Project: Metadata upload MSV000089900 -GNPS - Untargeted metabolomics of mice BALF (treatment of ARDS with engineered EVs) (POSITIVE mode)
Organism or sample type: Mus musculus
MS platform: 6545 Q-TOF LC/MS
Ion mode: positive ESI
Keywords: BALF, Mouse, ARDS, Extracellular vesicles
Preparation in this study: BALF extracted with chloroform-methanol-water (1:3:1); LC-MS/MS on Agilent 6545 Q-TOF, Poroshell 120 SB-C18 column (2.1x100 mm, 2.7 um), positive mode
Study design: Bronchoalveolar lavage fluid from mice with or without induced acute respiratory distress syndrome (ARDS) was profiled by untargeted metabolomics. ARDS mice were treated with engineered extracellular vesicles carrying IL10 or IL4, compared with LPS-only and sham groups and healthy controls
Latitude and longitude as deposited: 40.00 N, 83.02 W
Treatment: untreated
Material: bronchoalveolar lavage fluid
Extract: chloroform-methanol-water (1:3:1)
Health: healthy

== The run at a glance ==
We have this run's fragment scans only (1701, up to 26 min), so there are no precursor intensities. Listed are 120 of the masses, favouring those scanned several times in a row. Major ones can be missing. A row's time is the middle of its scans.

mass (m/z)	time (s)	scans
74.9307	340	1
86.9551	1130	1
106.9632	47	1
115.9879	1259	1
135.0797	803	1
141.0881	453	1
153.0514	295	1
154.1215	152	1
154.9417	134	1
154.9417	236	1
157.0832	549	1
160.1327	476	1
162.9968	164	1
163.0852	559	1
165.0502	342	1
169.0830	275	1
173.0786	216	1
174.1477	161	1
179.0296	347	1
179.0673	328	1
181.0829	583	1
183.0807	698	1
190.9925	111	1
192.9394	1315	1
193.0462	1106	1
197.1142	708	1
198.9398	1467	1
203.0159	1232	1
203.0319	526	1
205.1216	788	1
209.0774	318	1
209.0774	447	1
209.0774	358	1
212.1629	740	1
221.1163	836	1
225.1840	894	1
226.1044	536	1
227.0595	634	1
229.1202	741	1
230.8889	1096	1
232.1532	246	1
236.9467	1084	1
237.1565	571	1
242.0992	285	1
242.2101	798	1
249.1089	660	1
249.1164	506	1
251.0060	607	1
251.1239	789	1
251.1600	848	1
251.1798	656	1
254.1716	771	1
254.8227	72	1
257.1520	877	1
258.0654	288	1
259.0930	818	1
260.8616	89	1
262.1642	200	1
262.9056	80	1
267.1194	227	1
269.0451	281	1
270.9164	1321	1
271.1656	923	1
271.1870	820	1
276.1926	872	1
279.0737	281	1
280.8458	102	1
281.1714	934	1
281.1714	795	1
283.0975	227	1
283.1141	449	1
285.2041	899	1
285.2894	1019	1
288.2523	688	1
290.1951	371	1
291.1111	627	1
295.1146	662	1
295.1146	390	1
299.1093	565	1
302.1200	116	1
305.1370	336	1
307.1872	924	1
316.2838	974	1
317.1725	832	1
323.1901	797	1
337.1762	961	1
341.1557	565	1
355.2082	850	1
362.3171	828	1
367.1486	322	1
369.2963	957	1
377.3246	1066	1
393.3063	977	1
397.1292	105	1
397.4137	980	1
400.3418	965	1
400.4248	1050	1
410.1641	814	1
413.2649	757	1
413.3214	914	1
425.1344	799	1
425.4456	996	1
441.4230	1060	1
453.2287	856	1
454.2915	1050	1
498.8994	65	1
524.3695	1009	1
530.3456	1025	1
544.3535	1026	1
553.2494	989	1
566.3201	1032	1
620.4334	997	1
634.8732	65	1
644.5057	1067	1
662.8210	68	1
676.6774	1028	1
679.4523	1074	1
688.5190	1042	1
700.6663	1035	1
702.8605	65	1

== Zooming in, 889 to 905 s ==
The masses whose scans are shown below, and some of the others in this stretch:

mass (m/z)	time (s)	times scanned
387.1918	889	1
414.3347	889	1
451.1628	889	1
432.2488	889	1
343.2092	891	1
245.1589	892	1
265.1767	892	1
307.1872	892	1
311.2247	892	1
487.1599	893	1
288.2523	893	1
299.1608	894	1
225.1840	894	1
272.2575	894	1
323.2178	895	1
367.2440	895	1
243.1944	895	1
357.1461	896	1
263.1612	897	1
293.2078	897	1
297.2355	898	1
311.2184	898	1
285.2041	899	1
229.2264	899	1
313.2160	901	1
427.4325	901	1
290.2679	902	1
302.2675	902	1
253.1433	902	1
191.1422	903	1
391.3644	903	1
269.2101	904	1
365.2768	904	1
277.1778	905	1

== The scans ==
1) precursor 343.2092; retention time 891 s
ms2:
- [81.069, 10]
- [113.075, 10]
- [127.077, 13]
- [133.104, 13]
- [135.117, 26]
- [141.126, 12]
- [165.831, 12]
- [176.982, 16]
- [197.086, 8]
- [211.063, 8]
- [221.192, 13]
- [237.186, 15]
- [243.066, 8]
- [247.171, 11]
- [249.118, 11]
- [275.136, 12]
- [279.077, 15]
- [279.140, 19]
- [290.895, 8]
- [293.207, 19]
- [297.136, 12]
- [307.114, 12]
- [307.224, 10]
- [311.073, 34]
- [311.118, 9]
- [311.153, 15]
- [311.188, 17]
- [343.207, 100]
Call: No confident match or formula.

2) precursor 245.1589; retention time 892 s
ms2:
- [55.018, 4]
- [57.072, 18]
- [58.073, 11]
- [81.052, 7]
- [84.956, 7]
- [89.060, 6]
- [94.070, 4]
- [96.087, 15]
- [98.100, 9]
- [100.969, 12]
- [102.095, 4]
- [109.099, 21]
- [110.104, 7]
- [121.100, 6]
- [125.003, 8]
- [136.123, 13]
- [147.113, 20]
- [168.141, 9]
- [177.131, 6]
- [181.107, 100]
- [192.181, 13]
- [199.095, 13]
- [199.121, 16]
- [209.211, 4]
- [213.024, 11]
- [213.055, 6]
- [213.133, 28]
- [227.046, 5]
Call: Precursor loses CH4O to 213.133.

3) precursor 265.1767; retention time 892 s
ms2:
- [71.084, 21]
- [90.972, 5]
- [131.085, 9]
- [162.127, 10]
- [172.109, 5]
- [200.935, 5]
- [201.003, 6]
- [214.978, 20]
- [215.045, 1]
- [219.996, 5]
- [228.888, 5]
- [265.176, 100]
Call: Ion formula probably C14H26NaO3+. This ion alone may not settle the call.

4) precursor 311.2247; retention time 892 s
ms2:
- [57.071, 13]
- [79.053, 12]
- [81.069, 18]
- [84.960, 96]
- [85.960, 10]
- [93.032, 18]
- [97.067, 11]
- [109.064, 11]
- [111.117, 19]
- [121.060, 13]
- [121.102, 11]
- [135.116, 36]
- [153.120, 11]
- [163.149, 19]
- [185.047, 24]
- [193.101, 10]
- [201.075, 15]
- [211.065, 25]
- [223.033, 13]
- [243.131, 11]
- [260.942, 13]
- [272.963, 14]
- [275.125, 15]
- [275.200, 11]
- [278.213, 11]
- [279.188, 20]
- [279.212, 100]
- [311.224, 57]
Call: Unassigned.

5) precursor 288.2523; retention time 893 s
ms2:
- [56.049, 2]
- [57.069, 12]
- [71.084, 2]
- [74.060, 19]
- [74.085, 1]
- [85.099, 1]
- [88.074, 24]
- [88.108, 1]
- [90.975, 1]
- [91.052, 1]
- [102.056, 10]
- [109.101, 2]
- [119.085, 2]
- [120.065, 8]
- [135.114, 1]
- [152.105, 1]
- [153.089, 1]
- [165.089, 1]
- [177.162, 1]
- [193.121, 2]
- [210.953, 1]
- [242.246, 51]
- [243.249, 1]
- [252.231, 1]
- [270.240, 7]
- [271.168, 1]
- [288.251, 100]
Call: Ion C16H34NO3+, likely [M+H]+ of C16H33NO3; structure open. Class: Carboxylic acids and derivatives.
Candidates for C16H33NO3 [M+H]+, with the chance of each: 2-[dodecyl(2-hydroxyethyl)amino]acetic acid, CCCCCCCCCCCCN(CCO)CC(=O)O 25% | none of these 75%

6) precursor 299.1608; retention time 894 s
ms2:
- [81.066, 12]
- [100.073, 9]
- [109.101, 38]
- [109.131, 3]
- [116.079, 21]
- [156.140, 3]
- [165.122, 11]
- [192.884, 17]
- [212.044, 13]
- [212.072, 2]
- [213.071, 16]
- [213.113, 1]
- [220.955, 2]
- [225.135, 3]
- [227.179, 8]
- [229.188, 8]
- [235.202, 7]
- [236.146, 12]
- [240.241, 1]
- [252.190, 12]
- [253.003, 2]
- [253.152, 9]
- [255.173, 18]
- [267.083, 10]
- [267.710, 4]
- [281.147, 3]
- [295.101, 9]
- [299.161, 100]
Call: Ion formula probably C17H24NaO3+. This ion alone may not settle the call.

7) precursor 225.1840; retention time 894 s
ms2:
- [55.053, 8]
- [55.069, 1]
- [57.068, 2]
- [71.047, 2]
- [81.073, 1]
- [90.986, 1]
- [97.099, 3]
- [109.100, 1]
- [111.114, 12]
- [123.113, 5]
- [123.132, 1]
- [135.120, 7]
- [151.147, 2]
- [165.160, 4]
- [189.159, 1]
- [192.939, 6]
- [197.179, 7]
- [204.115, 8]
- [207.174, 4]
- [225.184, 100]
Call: Ion formula probably C14H25O2+.

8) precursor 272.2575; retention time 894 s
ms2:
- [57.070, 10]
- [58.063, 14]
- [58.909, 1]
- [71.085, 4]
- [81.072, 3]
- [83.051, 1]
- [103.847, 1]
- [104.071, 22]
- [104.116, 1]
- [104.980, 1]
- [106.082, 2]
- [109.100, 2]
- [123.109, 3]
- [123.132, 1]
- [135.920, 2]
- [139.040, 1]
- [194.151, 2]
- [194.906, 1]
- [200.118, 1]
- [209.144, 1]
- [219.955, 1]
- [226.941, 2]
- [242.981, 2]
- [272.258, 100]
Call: Composition C16H34NO2+; not identified further. This scan alone may not settle the call.

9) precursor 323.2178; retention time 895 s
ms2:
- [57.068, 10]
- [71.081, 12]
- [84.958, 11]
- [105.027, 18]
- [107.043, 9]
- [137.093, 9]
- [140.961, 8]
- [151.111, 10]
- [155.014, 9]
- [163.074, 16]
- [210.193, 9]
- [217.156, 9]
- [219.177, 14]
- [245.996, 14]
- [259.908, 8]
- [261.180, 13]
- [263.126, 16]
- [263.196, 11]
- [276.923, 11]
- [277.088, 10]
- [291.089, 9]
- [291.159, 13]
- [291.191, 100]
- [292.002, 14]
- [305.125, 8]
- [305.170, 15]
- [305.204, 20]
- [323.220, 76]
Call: Formula candidates: C14H31N2O6+ 0.17. Precursor loses CH4O to 291.191, C2H4O2 to 263.196.

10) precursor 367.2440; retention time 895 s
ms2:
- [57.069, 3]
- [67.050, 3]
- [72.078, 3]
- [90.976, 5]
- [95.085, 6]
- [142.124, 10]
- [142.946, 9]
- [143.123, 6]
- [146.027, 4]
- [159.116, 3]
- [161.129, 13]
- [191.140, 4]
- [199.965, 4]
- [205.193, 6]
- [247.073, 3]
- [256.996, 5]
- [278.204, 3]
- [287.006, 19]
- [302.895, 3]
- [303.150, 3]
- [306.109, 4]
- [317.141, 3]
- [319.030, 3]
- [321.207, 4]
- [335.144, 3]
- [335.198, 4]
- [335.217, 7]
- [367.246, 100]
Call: Precursor loses CH4O to 335.217, C6H10O5 to 205.193.

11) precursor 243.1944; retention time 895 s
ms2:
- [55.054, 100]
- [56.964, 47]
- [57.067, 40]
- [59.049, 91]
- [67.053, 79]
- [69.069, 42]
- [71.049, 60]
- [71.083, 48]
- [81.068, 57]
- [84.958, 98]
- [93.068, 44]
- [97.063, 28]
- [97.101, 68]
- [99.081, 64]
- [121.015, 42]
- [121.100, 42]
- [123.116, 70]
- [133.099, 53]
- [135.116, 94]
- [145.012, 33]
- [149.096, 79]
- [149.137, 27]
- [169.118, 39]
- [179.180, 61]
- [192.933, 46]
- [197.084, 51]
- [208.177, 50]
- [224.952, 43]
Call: Ion formula probably C14H27O3+. Some main peaks are unassigned, so the spectrum may be mixed.

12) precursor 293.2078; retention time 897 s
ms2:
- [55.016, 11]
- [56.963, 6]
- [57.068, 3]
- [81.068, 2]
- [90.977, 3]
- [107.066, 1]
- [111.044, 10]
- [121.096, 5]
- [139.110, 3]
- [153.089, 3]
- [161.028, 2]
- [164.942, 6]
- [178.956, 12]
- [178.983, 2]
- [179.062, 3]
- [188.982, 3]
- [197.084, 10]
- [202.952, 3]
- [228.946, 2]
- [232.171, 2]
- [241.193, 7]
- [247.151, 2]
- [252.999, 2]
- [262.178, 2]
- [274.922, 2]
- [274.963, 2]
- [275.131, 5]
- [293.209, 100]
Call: Ion formula probably C16H30NaO3+. This ion alone may not settle the call.

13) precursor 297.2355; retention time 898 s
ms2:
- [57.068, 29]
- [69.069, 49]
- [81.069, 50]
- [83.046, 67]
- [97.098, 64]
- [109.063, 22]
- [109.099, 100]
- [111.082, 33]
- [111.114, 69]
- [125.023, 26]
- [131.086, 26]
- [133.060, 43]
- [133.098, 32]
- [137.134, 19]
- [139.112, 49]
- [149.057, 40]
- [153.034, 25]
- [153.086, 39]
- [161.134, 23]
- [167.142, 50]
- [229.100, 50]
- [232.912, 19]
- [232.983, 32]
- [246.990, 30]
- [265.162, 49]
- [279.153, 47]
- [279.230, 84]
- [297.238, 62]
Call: Not annotated.

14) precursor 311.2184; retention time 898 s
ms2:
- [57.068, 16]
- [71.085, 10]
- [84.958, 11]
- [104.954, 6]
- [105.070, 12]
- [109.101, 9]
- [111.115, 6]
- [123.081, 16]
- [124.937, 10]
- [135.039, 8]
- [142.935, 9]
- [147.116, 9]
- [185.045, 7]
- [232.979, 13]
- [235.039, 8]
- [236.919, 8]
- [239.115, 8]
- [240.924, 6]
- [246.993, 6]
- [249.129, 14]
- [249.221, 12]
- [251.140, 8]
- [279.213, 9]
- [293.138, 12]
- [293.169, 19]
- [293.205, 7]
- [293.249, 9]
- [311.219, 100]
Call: Unknown.

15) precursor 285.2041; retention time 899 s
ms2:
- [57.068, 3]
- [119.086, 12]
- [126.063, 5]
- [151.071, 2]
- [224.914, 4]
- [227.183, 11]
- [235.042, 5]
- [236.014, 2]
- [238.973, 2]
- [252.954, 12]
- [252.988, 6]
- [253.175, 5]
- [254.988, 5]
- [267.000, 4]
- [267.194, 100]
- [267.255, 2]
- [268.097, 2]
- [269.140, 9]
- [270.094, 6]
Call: Formula candidates: C16H29O4+ 0.50. Precursor loses H2O to 267.194.

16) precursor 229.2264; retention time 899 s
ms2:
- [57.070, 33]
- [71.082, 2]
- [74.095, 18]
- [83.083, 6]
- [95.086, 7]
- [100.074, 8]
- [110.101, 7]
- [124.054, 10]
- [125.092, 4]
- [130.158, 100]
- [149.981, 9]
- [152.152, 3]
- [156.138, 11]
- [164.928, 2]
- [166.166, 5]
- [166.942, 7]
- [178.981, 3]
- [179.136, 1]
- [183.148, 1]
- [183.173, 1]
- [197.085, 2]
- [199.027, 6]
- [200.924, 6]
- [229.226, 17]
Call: Ion C13H29N2O+, likely [M+H]+ of C13H28N2O; structure open. This scan alone may not settle the call.

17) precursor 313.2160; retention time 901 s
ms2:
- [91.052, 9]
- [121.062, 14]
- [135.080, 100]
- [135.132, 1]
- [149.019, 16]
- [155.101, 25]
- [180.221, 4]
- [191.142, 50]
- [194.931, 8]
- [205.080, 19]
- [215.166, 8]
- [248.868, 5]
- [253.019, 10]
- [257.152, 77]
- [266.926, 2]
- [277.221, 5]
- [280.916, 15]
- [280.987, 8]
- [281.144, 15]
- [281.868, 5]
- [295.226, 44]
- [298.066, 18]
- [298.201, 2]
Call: Ion formula probably C21H29O2+.

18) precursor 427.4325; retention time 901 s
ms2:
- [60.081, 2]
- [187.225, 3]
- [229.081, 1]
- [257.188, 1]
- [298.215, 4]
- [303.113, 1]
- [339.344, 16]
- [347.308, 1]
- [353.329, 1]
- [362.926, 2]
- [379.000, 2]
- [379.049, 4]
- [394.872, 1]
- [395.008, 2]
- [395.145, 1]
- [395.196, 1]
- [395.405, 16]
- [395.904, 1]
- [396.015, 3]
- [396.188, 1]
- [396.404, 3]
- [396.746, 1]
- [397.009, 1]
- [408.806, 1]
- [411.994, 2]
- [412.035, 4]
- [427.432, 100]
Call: Precursor loses CH4O to 395.405.

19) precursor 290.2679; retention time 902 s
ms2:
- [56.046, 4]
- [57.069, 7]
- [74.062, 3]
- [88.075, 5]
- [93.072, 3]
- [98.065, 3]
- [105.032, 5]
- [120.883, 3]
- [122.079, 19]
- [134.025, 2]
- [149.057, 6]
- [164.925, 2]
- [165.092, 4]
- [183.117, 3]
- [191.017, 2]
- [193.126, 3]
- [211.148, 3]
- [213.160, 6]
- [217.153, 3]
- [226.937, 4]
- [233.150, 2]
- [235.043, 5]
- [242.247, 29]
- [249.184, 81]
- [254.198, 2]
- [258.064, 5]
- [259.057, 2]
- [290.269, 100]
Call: Ion formula probably C16H36NO3+. This scan alone may not settle the call.

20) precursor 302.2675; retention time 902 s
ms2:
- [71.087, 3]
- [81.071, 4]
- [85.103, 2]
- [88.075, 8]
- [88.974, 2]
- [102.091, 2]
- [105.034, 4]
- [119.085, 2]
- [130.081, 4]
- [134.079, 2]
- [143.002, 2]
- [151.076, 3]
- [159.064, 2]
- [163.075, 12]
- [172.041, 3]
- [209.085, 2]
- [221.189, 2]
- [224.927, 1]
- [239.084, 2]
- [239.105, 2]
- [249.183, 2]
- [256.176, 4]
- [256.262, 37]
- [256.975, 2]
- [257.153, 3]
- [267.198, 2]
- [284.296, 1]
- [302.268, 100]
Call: Ion C17H36NO3+, likely [M+H]+ of C17H35NO3; structure open. Class: Carboxylic acids and derivatives.

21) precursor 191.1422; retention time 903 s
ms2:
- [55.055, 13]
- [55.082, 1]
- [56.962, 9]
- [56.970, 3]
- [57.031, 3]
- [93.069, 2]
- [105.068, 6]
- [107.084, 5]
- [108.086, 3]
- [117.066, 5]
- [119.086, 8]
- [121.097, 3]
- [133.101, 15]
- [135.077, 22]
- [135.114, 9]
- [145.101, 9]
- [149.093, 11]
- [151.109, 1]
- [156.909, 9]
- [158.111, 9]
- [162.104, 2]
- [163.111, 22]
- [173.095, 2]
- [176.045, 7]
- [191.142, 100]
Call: Ion formula probably C13H19O+.

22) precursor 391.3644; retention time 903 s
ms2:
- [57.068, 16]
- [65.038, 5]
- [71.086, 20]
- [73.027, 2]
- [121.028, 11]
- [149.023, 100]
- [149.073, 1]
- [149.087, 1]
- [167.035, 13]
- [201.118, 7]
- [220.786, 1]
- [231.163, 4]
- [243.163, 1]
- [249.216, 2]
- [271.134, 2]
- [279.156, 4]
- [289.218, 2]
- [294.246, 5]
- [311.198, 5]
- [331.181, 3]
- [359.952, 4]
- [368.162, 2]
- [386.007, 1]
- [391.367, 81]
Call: Ion formula probably C23H48N2NaO+. This ion alone may not settle the call.

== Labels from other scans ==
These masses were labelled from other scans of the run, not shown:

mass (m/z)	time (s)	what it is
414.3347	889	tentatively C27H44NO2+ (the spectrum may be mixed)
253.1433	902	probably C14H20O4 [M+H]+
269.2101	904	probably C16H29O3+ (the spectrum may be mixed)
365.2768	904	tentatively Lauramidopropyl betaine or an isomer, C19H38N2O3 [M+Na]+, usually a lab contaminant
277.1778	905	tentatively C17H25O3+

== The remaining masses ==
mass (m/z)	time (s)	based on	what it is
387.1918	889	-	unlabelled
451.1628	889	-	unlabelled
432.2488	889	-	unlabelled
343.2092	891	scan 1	unlabelled
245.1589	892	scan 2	unlabelled
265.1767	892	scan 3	tentatively C14H26NaO3+
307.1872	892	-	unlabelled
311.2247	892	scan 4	unlabelled
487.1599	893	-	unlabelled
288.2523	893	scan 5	probably C16H33NO3 [M+H]+
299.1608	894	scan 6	tentatively C17H24NaO3+
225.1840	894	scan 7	tentatively C14H25O2+
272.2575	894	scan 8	probably C16H34NO2+
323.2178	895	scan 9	unlabelled
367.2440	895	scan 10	unlabelled
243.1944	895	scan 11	tentatively C14H27O3+ (the spectrum may be mixed)
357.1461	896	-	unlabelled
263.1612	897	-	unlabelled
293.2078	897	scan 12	tentatively C16H30NaO3+
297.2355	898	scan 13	unlabelled
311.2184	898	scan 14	unlabelled
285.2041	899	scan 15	unlabelled
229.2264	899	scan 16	probably C13H28N2O [M+H]+
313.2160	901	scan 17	tentatively C21H29O2+
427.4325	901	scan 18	unlabelled
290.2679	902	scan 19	tentatively C16H36NO3+
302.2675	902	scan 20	probably C17H35NO3 [M+H]+
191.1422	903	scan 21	tentatively C13H19O+
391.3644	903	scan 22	tentatively C23H48N2NaO+